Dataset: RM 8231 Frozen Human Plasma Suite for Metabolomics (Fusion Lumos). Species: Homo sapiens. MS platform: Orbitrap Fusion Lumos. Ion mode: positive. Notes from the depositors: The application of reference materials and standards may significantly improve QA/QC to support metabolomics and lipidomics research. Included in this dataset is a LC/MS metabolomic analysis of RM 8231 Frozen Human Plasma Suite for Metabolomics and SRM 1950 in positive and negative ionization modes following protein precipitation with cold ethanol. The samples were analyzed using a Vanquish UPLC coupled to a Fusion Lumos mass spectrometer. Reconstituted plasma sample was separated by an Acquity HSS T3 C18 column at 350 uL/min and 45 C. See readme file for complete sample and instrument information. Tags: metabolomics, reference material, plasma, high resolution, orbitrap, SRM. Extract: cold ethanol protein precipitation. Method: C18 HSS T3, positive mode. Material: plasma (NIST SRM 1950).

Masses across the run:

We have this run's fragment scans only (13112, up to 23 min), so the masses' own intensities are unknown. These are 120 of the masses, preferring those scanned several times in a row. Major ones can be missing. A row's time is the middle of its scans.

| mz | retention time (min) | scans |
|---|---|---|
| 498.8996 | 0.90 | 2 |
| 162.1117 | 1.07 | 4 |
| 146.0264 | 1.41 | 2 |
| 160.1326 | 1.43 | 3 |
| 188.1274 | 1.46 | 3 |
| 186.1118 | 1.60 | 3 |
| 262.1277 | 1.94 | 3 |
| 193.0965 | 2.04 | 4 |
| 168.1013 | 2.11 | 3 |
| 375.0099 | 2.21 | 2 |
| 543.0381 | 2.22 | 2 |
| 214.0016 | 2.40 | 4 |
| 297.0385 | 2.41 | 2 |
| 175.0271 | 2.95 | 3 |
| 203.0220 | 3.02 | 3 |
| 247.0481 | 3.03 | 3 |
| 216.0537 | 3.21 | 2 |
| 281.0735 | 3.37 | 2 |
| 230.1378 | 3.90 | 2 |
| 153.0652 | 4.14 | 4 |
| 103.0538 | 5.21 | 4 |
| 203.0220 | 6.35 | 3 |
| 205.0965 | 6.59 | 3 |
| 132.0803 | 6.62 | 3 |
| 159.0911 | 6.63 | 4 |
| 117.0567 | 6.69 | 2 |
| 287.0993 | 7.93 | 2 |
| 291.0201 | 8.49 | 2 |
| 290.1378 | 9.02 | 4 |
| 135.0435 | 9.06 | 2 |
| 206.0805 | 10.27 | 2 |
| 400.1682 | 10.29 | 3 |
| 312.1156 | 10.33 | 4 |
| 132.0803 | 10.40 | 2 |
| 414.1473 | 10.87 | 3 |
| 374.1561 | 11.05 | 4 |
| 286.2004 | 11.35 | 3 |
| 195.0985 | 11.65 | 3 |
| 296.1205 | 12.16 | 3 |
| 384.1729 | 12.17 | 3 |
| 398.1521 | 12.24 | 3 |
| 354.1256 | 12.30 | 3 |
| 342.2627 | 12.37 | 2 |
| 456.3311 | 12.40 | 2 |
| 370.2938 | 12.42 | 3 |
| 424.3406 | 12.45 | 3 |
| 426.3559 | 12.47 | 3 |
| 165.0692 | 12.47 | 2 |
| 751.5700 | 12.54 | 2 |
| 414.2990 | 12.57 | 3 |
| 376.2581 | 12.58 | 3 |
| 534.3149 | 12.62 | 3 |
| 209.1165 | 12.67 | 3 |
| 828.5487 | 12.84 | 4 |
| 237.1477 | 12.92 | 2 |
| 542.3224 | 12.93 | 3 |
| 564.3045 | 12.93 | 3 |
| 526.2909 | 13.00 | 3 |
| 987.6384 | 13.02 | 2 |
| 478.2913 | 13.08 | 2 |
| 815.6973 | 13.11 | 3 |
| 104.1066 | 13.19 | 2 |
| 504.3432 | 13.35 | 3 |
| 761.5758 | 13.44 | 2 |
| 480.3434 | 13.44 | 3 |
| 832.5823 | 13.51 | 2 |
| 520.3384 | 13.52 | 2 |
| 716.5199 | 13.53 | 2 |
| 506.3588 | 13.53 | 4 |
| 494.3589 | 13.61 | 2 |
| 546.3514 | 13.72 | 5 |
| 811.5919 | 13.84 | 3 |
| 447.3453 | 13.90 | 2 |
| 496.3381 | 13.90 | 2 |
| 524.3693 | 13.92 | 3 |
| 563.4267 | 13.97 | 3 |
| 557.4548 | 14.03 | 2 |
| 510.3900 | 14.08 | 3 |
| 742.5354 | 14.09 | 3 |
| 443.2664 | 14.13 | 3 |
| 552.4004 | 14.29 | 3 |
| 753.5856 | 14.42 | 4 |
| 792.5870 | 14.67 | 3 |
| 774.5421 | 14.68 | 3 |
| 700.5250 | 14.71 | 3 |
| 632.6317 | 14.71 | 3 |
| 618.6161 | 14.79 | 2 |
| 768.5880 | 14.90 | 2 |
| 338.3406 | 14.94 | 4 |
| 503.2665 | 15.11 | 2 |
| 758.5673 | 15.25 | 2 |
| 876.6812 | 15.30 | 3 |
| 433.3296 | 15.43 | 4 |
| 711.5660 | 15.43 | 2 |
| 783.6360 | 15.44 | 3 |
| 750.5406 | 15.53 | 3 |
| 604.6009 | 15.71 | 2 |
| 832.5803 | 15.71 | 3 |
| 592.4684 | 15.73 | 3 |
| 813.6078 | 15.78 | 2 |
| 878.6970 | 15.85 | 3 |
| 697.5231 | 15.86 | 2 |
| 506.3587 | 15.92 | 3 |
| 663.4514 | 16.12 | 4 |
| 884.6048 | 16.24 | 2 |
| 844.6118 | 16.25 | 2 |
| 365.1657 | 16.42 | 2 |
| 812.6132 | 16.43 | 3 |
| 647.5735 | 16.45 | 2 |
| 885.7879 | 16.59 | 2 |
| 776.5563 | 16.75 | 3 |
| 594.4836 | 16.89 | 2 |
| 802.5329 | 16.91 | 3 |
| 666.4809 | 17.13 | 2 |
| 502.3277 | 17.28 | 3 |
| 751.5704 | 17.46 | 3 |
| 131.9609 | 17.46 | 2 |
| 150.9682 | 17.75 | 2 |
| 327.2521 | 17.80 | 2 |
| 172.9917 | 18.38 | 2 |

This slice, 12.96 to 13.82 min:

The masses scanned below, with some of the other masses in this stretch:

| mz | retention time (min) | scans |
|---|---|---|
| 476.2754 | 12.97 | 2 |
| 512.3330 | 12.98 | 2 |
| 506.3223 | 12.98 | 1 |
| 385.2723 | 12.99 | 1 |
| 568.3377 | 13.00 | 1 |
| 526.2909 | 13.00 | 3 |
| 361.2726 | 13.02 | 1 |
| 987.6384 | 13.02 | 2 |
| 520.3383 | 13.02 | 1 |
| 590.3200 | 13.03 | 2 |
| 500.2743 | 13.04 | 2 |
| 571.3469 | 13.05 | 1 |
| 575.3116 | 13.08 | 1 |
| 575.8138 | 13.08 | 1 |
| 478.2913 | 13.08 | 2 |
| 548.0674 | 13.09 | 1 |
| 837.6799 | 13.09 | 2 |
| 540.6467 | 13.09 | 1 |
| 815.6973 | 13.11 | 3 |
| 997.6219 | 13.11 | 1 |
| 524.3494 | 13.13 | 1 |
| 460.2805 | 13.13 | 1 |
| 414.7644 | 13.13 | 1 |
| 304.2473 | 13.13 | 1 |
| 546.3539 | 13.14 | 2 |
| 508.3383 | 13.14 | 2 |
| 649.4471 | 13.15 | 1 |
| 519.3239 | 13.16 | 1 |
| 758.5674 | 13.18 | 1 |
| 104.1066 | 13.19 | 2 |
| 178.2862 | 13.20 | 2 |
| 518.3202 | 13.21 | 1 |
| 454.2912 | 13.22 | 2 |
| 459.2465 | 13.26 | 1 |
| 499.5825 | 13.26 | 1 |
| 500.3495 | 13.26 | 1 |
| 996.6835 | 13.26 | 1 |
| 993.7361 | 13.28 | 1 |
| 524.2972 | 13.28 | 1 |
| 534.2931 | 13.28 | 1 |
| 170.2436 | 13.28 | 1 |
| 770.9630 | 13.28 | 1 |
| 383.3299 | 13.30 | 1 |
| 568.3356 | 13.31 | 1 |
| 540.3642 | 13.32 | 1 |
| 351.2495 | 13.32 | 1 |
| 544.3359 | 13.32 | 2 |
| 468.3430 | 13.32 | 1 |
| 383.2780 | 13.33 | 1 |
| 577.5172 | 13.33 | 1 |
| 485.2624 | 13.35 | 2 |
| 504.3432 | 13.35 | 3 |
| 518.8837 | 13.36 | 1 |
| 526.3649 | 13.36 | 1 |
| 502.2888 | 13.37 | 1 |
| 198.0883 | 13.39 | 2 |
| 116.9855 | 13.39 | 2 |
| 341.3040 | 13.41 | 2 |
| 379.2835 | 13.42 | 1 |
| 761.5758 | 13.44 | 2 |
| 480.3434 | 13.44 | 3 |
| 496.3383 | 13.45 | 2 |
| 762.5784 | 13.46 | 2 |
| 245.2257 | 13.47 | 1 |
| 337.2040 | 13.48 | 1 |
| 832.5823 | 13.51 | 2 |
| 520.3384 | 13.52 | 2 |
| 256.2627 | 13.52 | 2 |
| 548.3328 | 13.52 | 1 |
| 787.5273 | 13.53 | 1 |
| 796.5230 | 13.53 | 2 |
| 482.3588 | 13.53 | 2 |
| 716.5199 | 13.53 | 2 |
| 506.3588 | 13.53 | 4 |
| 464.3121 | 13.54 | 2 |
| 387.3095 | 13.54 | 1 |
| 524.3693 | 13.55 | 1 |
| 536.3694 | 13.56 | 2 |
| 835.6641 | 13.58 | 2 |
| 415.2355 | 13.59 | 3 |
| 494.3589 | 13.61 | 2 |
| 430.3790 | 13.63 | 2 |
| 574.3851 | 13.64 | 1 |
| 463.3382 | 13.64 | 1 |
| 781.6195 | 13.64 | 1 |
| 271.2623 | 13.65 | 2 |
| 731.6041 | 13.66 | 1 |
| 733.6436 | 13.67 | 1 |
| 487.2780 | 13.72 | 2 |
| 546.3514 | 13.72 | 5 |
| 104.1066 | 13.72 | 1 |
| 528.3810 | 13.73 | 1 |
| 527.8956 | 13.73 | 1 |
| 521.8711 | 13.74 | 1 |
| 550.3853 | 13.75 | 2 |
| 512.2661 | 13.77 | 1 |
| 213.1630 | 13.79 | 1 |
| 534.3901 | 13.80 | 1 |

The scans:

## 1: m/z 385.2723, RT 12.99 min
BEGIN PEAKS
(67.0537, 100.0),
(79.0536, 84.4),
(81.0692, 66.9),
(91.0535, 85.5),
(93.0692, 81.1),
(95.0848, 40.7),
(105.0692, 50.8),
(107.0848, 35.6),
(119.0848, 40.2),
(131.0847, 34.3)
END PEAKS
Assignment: The ion is C25H37O3+.
Peak formulas, by exact mass: 131.0847 C10H11+ | 119.0848 C9H11+ | 107.0848 C8H11+ | 105.0692 C8H9+ | 95.0848 C7H11+ | 93.0692 C7H9+ | 91.0535 C7H7+ | 81.0692 C6H9+ | 79.0536 C6H7+ | 67.0537 C5H7+

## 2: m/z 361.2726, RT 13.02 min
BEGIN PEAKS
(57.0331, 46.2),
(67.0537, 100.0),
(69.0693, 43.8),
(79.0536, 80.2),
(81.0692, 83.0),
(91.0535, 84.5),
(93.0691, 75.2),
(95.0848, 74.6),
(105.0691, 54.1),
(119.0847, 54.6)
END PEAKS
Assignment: The ion is C23H37O3+.
Peak formulas, by exact mass: 119.0847 C9H11+ | 105.0691 C8H9+ | 95.0848 C7H11+ | 93.0691 C7H9+ | 91.0535 C7H7+ | 81.0692 C6H9+ | 79.0536 C6H7+ | 69.0693 C5H9+ | 67.0537 C5H7+ | 57.0331 C3H5O+

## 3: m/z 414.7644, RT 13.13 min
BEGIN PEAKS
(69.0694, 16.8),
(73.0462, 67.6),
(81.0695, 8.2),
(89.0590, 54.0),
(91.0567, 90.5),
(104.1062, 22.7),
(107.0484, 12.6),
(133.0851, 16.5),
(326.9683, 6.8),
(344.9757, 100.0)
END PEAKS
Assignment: By mass alone: 133.0851 C6H13O3+, 107.0484 C7H7O+, 104.1062 C5H14NO+, 89.0590 C4H9O2+, 81.0695 C6H9+, 69.0694 C5H9+.

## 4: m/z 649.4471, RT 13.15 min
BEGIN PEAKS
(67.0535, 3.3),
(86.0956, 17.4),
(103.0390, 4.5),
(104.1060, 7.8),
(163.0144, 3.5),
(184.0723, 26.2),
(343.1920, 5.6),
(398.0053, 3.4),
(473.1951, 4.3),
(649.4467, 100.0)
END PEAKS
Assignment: By mass alone: 104.1060 C5H14NO+, 86.0956 C5H12N+, 67.0535 C5H7+.

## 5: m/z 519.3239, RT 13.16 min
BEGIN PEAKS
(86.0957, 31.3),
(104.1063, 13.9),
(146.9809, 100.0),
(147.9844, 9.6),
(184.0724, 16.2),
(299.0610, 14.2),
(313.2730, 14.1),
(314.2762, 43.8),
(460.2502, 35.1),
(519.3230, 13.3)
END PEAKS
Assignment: Tentatively the lipid LPC 16:0 (C24H50NO7P, [M+Na]+). The selected precursor is its M+1 isotope peak.

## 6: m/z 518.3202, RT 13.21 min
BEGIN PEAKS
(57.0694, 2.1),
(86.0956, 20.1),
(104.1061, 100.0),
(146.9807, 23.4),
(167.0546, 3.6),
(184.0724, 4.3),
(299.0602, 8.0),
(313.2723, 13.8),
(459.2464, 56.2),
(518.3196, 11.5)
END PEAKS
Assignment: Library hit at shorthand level: LPC 16:0 | C24H50NO7P | [M+Na]+.
Peak formulas, by exact mass: 518.3196 C24H50NNaO7P+ precursor | 459.2464 C21H41NaO7P+ | 313.2723 C19H37O3+ | 146.9807 C2H5NaO4P+ | 104.1061 C5H14NO+ | 86.0956 C5H12N+

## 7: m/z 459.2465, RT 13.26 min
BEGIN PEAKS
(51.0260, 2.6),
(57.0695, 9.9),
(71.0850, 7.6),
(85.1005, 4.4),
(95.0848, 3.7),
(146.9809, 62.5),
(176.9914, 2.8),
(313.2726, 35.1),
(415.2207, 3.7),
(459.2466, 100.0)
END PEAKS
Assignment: Ion formula probably C21H41NaO7P+. Likely class: Glycerophospholipids.
Candidates for C21H41O7P [M+Na]+, with the chance of each: 0.12 CCCCCCCCCCCCCCCC(=O)OCC(O)COP1(=O)OCCO1 (in silico) | 0.88 other
Peak formulas, by exact mass: 459.2466 C21H41NaO7P+ precursor | 313.2726 C19H37O3+ | 176.9914 C3H7NaO5P+ | 146.9809 C2H5NaO4P+ | 95.0848 C7H11+ | 85.1005 C6H13+ | 71.0850 C5H11+ | 57.0695 C4H9+

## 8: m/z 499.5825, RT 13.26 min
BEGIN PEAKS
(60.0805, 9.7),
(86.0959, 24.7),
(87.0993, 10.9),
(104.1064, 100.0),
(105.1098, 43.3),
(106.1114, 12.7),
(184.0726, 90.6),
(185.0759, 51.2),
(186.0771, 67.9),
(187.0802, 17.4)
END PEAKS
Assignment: By mass alone: 104.1064 C5H14NO+, 86.0959 C5H12N+, 60.0805 C3H10N+.

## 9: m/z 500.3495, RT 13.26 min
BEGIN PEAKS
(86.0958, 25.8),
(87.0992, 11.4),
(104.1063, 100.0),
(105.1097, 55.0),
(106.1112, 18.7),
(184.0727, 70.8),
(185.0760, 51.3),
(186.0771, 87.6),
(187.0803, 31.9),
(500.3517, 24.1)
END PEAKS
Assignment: By mass alone: 104.1063 C5H14NO+, 86.0958 C5H12N+.

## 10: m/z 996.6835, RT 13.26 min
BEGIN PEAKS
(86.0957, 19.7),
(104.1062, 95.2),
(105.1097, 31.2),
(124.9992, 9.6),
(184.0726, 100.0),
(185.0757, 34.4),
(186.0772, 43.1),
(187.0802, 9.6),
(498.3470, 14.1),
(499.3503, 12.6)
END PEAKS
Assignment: By mass alone: 104.1062 C5H14NO+, 86.0957 C5H12N+.

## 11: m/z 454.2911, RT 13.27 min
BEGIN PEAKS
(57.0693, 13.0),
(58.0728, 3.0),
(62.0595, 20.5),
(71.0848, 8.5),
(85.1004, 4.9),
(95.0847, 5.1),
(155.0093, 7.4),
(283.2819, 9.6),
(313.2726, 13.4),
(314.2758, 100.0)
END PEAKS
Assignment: The ion is C21H45NO7P+.

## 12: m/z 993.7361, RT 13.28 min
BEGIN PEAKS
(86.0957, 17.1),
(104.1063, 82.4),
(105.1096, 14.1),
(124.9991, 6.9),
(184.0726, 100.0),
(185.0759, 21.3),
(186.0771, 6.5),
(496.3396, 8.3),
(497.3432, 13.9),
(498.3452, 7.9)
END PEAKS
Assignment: By mass alone: 104.1063 C5H14NO+, 86.0957 C5H12N+.

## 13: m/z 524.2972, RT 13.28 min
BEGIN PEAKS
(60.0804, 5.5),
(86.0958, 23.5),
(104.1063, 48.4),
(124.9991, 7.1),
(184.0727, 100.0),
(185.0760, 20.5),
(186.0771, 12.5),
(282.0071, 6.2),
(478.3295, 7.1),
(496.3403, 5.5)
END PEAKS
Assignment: Tentatively the lipid PC 16:1;O (C24H46NO9P, [M+H]+).
Peak formulas, by exact mass: 184.0727 C5H15NO4P+ | 124.9991 C2H6O4P+ | 104.1063 C5H14NO+ | 86.0958 C5H12N+ | 60.0804 C3H10N+

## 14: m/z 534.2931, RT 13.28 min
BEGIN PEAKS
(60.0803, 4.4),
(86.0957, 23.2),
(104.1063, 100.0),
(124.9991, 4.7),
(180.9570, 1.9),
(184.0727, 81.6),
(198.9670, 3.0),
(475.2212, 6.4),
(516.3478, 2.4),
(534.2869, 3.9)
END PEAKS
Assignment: Appears at about the same time as scan 6, and the two masses fit one molecule, C24H50NO7P, as [M+Na]+ there and [M+K]+ here. Tentatively the lipid LPC 16:0 (C24H50NO7P, [M+K]+).
Peak formulas, by exact mass: 534.2869 C24H50KNO7P+ precursor | 104.1063 C5H14NO+ | 86.0957 C5H12N+ | 60.0803 C3H10N+

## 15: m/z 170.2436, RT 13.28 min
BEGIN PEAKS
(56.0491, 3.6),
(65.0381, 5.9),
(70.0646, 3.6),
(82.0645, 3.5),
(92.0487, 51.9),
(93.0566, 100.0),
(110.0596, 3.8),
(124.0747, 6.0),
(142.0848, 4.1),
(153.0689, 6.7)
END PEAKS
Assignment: No confident match or formula.

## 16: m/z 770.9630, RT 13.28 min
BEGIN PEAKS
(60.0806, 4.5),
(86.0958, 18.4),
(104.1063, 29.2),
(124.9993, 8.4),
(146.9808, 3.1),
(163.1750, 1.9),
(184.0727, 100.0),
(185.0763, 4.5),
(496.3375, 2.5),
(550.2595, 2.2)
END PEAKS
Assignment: By mass alone: 104.1063 C5H14NO+, 86.0958 C5H12N+.

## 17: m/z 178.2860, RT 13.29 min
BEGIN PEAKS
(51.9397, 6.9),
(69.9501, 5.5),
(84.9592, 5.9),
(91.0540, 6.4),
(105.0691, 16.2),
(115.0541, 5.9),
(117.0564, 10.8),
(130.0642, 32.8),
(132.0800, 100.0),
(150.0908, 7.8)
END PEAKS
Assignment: Unassigned.

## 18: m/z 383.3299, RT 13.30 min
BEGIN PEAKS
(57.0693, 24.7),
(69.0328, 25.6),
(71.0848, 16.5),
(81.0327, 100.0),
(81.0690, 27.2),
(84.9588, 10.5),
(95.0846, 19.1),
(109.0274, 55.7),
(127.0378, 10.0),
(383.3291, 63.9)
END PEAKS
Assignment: [M+H]+ of C27H42O; a weak lead is 3,5-cholestadien-7-one, CC(C)CCCC(C)C1CCC2C3C(=O)C=C4C=CCCC4(C)C3CCC12C or something close to it. Likely class: Steroids and steroid derivatives. A better scan would help confirm this.
Candidates for C27H42O [M+H]+, with the chance of each: 0.37 3,5-cholestadien-7-one, CC(C)CCCC(C)C1CCC2C3C(=O)C=C4C=CCCC4(C)C3CCC12C | 0.18 CC(C)CCCC(C)C1CCC2C3=CC=C4CC(=O)CCC4(C)C3CCC21C | 0.06 CC(C)CCCC(C)C1CCC2C3=CC(=O)C4CC=CCC4(C)C3CCC21C | 0.39 other
Peak formulas, by exact mass: 383.3291 C27H43O+ precursor | 95.0846 C7H11+ | 81.0690 C6H9+ | 81.0327 C5H5O+ | 71.0848 C5H11+ | 69.0328 C4H5O+ | 57.0693 C4H9+

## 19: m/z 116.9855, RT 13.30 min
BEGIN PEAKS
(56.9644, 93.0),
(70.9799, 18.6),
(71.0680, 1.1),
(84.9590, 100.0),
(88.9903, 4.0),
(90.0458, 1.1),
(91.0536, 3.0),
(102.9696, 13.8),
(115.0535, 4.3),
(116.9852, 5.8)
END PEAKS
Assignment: Likely inorganic or metal-containing ion.

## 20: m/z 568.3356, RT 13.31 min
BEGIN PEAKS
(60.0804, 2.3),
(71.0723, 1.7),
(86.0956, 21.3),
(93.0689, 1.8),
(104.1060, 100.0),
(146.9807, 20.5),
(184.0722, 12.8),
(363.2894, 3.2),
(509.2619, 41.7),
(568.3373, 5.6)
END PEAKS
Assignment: Tentatively the lipid LPC 20:3 (C28H52NO7P, [M+Na]+).
Peak formulas, by exact mass: 568.3373 C28H52NNaO7P+ precursor | 509.2619 C25H43NaO7P+ | 146.9807 C2H5NaO4P+ | 104.1060 C5H14NO+ | 86.0956 C5H12N+

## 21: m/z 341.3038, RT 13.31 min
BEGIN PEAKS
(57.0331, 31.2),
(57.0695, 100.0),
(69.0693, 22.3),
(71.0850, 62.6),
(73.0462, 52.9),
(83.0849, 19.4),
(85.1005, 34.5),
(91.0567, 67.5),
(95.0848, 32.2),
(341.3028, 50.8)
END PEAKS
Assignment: Probably MG 18:0, C21H42O4, as [M+H-H2O]+.
Peak formulas, by exact mass: 341.3028 C21H41O3+ precursor | 95.0848 C7H11+ | 85.1005 C6H13+ | 83.0849 C6H11+ | 71.0850 C5H11+ | 69.0693 C5H9+ | 57.0695 C4H9+ | 57.0331 C3H5O+

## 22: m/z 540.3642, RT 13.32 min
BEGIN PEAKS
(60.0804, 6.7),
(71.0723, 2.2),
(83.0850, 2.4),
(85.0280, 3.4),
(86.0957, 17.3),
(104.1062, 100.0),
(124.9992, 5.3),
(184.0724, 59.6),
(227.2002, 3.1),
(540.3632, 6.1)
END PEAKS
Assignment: C26H55NO8P+; most likely C26H54NO8P as [M+H]+. No structure assigned. Likely class: Glycerophospholipids.
Peak formulas, by exact mass: 540.3632 C26H55NO8P+ precursor | 184.0724 C5H15NO4P+ | 124.9992 C2H6O4P+ | 104.1062 C5H14NO+ | 86.0957 C5H12N+ | 60.0804 C3H10N+

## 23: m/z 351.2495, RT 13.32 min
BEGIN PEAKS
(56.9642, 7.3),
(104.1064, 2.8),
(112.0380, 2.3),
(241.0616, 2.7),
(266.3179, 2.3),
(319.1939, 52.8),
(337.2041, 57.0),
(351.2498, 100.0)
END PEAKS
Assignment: Ion formula probably C19H36NaO4+. This ion alone may not settle the call. Some main peaks are unassigned, so the spectrum may be mixed.

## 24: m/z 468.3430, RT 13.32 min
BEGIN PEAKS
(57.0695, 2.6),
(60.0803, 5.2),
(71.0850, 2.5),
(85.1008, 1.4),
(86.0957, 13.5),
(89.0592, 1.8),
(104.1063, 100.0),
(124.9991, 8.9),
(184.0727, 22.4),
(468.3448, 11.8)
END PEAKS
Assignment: Probably LPC O-15:0, C23H50NO6P, as [M+H]+.
Peak formulas, by exact mass: 468.3448 C23H51NO6P+ precursor | 184.0727 C5H15NO4P+ | 124.9991 C2H6O4P+ | 104.1063 C5H14NO+ | 86.0957 C5H12N+ | 60.0803 C3H10N+

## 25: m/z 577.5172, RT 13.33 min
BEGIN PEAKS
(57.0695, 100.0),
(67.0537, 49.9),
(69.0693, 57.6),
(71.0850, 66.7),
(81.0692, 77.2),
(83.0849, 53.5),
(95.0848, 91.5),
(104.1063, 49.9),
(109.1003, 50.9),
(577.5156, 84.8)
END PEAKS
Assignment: By mass alone: 109.1003 C8H13+, 104.1063 C5H14NO+, 95.0848 C7H11+, 83.0849 C6H11+, 81.0692 C6H9+, 71.0850 C5H11+, 69.0693 C5H9+, 67.0537 C5H7+, 57.0695 C4H9+.

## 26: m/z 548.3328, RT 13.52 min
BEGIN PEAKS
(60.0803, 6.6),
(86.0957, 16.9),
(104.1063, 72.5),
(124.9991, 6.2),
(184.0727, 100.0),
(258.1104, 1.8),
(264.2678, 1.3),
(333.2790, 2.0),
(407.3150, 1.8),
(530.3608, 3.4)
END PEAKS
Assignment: The ion is C27H51NO8P+.
Peak formulas, by exact mass: 184.0727 C5H15NO4P+ | 124.9991 C2H6O4P+ | 104.1063 C5H14NO+ | 86.0957 C5H12N+ | 60.0803 C3H10N+

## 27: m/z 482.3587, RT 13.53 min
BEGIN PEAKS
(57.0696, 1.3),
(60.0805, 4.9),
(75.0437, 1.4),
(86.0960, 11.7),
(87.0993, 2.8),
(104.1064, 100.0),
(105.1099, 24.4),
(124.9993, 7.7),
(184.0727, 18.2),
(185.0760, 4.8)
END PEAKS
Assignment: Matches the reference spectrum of LPC O-16:0: C24H52NO6P, ion [M+H]+.
Peak formulas, by exact mass: 184.0727 C5H15NO4P+ | 124.9993 C2H6O4P+ | 104.1064 C5H14NO+ | 86.0960 C5H12N+ | 75.0437 C3H7O2+ | 60.0805 C3H10N+ | 57.0696 C4H9+

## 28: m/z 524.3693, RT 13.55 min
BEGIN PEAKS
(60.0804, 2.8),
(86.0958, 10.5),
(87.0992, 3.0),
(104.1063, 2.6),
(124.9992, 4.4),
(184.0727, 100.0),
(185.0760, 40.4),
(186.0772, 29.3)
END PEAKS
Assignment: lysophosphatidylcholine; LPC 18:0; C26H54NO7P; [M+H]+.
Peak formulas, by exact mass: 184.0727 C5H15NO4P+ | 124.9992 C2H6O4P+ | 86.0958 C5H12N+

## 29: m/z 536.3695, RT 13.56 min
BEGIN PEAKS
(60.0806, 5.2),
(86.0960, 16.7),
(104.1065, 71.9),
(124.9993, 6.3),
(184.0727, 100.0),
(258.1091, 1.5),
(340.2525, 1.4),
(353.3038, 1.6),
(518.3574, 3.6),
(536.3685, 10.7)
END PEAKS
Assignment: Fragments are those of a lysophosphatidylcholine. Mass fits LPC 19:1, C27H54NO7P, as [M+H]+. Double-bond position and branching are not determined.
Peak formulas, by exact mass: 536.3685 C27H55NO7P+ precursor | 184.0727 C5H15NO4P+ | 124.9993 C2H6O4P+ | 104.1065 C5H14NO+ | 86.0960 C5H12N+ | 60.0806 C3H10N+

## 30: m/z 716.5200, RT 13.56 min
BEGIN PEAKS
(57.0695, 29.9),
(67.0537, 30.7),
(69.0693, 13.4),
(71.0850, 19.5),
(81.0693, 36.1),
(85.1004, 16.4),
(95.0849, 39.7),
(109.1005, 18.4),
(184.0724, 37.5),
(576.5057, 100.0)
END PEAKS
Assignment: The ion is C39H75NO8P+.
Peak formulas, by exact mass: 576.5057 C33H71NO4P+ | 184.0724 C5H15NO4P+ | 109.1005 C8H13+ | 95.0849 C7H11+ | 85.1004 C6H13+ | 81.0693 C6H9+ | 71.0850 C5H11+ | 69.0693 C5H9+ | 67.0537 C5H7+ | 57.0695 C4H9+

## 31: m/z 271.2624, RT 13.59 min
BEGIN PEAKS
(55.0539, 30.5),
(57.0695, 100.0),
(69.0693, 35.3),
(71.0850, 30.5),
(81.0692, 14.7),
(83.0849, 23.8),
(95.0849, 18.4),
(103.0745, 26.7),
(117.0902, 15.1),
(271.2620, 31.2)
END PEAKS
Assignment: C17H35O2+; most likely C17H34O2 as [M+H]+. No structure assigned. Likely class: Fatty Acyls.
Peak formulas, by exact mass: 271.2620 C17H35O2+ precursor | 117.0902 C6H13O2+ | 103.0745 C5H11O2+ | 95.0849 C7H11+ | 83.0849 C6H11+ | 81.0692 C6H9+ | 71.0850 C5H11+ | 69.0693 C5H9+ | 57.0695 C4H9+ | 55.0539 C4H7+

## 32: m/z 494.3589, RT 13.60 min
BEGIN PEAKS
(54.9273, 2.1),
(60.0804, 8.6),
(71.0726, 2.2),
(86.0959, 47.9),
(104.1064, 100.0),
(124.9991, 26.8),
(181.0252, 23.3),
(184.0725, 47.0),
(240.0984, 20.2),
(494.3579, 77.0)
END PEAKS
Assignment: [M+H]+ of LPC O-17:1, C25H52NO6P.
Peak formulas, by exact mass: 494.3579 C25H53NO6P+ precursor | 240.0984 C8H19NO5P+ | 184.0725 C5H15NO4P+ | 181.0252 C5H10O5P+ | 124.9991 C2H6O4P+ | 104.1064 C5H14NO+ | 86.0959 C5H12N+ | 60.0804 C3H10N+

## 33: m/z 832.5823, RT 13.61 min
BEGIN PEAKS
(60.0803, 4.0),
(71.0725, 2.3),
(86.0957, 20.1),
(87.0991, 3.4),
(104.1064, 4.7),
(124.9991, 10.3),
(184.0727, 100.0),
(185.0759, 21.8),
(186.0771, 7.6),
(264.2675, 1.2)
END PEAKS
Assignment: PC 40:7, C48H82NO8P, [M+H]+; phosphatidylcholine by its class-specific fragments. Only the total of carbons and double bonds is known.
Peak formulas, by exact mass: 184.0727 C5H15NO4P+ | 124.9991 C2H6O4P+ | 104.1064 C5H14NO+ | 86.0957 C5H12N+ | 60.0803 C3H10N+

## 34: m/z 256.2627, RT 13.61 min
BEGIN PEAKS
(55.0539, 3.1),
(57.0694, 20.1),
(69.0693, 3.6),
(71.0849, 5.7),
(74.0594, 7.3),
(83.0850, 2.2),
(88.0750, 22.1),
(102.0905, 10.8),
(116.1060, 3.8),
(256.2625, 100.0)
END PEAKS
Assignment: [M+H]+, C16H33NO, CCCCCCCCCCCCCCCC(N)=O, Palmitamide [level 2] In shorthand, FA 16:0 amide. Branching and double-bond position are not determined by this spectrum.
Peak formulas, by exact mass: 256.2625 C16H34NO+ precursor | 116.1060 C6H14NO+ | 102.0905 C5H12NO+ | 88.0750 C4H10NO+ | 83.0850 C6H11+ | 74.0594 C3H8NO+ | 71.0849 C5H11+ | 69.0693 C5H9+ | 57.0694 C4H9+ | 55.0539 C4H7+

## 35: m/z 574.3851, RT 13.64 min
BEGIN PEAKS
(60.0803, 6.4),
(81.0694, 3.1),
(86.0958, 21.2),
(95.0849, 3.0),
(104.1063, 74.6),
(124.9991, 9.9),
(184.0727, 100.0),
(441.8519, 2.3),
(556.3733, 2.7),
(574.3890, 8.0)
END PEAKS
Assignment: Lipid: LPC 22:3 (C30H56NO7P, [M+H]+).
Peak formulas, by exact mass: 574.3890 C30H57NO7P+ precursor | 184.0727 C5H15NO4P+ | 124.9991 C2H6O4P+ | 104.1063 C5H14NO+ | 86.0958 C5H12N+ | 60.0803 C3H10N+

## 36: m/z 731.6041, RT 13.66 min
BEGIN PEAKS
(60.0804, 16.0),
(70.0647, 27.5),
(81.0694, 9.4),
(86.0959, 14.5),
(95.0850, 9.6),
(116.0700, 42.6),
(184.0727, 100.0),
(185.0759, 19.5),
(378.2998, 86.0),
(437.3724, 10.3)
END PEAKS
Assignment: sphingomyelin; SM 36:1;O2; C41H83N2O6P; [M+H]+.
Peak formulas, by exact mass: 437.3724 C24H54O4P+ | 378.2998 C26H38N2+• | 184.0727 C5H15NO4P+ | 116.0700 C5H10NO2+ | 95.0850 C7H11+ | 86.0959 C5H12N+ | 81.0694 C6H9+ | 70.0647 C4H8N+ | 60.0804 C3H10N+

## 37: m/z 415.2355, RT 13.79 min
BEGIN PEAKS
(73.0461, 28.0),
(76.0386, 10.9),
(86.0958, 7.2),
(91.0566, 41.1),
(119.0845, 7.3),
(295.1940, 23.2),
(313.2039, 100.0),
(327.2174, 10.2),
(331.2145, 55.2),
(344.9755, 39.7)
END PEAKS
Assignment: By mass alone: 119.0845 C9H11+, 86.0958 C5H12N+, 76.0386 C2H6NO2+. Candidate ion formulas, none certain: C19H35N4O4S+, score 0.18.

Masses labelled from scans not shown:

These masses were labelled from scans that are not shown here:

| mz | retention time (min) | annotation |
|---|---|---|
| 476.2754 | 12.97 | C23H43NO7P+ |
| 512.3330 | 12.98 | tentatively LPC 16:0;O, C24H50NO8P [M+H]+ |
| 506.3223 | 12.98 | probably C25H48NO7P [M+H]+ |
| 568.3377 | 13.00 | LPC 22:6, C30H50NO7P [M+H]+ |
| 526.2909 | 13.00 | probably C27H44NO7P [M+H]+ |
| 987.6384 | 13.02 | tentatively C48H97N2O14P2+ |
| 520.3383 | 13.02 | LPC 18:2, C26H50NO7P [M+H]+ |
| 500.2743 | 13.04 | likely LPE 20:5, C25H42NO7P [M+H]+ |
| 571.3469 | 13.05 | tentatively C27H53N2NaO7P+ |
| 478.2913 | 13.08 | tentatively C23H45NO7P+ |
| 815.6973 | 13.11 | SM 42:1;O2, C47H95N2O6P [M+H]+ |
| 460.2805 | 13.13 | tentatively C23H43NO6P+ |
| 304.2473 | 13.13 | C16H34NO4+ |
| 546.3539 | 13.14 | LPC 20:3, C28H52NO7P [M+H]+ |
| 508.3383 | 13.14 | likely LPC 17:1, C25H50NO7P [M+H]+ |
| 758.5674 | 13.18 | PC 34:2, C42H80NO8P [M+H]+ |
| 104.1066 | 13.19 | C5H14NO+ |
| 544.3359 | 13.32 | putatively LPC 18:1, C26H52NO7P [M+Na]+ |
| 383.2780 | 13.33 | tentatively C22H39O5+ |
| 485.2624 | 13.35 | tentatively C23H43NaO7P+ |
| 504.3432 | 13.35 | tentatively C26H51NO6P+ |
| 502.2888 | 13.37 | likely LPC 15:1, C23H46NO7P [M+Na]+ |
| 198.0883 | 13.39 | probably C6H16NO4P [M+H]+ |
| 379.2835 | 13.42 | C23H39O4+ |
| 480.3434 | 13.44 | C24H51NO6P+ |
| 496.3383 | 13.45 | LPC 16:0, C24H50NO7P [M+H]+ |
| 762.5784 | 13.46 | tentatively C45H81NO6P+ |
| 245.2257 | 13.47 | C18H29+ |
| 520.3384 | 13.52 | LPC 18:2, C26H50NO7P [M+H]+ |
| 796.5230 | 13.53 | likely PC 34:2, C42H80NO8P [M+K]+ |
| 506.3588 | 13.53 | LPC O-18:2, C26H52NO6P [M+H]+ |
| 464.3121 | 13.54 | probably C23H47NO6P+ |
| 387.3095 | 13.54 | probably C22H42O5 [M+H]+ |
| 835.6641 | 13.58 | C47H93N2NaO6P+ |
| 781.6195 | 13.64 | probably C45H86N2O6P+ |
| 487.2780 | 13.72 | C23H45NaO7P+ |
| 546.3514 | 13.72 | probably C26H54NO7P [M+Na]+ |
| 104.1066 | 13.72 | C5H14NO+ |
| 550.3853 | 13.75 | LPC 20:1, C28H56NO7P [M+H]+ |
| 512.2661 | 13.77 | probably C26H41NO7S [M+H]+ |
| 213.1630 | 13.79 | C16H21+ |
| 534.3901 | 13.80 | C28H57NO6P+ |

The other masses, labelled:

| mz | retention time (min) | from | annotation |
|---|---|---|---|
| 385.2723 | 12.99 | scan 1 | C25H37O3+ |
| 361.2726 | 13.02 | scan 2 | C23H37O3+ |
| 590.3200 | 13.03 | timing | probably [M+Na]+ of the molecule that gives 568.3377 (LPC 22:6) |
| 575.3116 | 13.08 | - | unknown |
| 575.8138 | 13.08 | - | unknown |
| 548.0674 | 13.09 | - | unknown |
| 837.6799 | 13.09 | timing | probably [M+Na]+ of the molecule that gives 815.6973 (SM 42:1;O2) |
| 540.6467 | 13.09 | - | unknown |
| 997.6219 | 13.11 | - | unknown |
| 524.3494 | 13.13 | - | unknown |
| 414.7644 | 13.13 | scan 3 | unknown |
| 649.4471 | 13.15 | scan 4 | unknown |
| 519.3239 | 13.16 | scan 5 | perhaps an isotope peak of C24H50NNaO7P+ |
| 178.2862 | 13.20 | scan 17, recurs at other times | unknown (perhaps background, or a peak's tail) |
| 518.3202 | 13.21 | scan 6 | putatively LPC 16:0, C24H50NO7P [M+Na]+ |
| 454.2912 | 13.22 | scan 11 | probably C21H45NO7P+ |
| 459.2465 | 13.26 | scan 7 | tentatively C21H41NaO7P+ |
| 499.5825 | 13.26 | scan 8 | unknown |
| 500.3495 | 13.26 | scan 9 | unknown |
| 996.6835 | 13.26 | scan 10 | unknown |
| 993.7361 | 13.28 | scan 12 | unknown |
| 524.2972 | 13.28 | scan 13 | tentatively PC 16:1;O, C24H46NO9P [M+H]+ |
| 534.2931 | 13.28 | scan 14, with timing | probably [M+K]+ of the molecule that gives 518.3202 (putatively LPC 16:0) |
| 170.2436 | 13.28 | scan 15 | unknown |
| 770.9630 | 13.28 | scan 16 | unknown |
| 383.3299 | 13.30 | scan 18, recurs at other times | tentatively 3,5-cholestadien-7-one or an isomer, C27H42O [M+H]+ (perhaps background, or a peak's tail) |
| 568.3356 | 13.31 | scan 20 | tentatively LPC 20:3, C28H52NO7P [M+Na]+ |
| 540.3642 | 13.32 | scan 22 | probably C26H54NO8P [M+H]+ |
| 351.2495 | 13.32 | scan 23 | tentatively C19H36NaO4+ (the spectrum may be mixed) |
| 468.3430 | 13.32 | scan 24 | likely LPC O-15:0, C23H50NO6P [M+H]+ |
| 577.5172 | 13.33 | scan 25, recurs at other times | unknown (perhaps background, or a peak's tail) |
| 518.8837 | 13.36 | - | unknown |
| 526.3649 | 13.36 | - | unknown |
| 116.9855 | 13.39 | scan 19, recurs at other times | probably an inorganic or metal-containing ion (perhaps background, or a peak's tail) |
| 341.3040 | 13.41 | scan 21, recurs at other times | likely MG 18:0, C21H42O4 [M+H-H2O]+ (perhaps background, or a peak's tail) |
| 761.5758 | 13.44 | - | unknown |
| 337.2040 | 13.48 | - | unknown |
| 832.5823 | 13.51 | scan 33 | PC 40:7, C48H82NO8P [M+H]+ |
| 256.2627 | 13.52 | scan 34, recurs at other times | putatively Palmitamide or an isomer, C16H33NO [M+H]+, usually a lab contaminant (perhaps background, or a peak's tail) |
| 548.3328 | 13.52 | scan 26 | C27H51NO8P+ |
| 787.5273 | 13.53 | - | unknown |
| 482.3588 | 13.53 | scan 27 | putatively LPC O-16:0, C24H52NO6P [M+H]+ |
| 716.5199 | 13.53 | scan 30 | C39H75NO8P+ |
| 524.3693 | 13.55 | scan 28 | LPC 18:0, C26H54NO7P [M+H]+ |
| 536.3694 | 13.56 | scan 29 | LPC 19:1, C27H54NO7P [M+H]+ |
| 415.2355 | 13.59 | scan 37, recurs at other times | unknown (perhaps background, or a peak's tail) |
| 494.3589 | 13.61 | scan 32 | LPC O-17:1, C25H52NO6P [M+H]+ |
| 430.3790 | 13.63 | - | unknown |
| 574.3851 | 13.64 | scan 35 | LPC 22:3, C30H56NO7P [M+H]+ |
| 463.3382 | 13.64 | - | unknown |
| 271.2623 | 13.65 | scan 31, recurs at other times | probably C17H34O2 [M+H]+ (perhaps background, or a peak's tail) |
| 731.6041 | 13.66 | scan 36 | SM 36:1;O2, C41H83N2O6P [M+H]+ |
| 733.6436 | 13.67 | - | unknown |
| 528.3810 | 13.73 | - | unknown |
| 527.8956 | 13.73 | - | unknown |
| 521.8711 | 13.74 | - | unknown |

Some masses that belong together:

- At 13.00 min, 2 masses probably come from one molecule, LPC 22:6 (C30H50NO7P): 568.3377 [M+H]+ and 590.3200 [M+Na]+.
- At 13.11 min, 2 masses probably come from one molecule, SM 42:1;O2 (C47H95N2O6P): 815.6973 [M+H]+ and 837.6799 [M+Na]+.
- At 13.21 min, 2 masses probably come from one molecule, putatively LPC 16:0 (C24H50NO7P): 518.3202 [M+Na]+ and 534.2931 [M+K]+.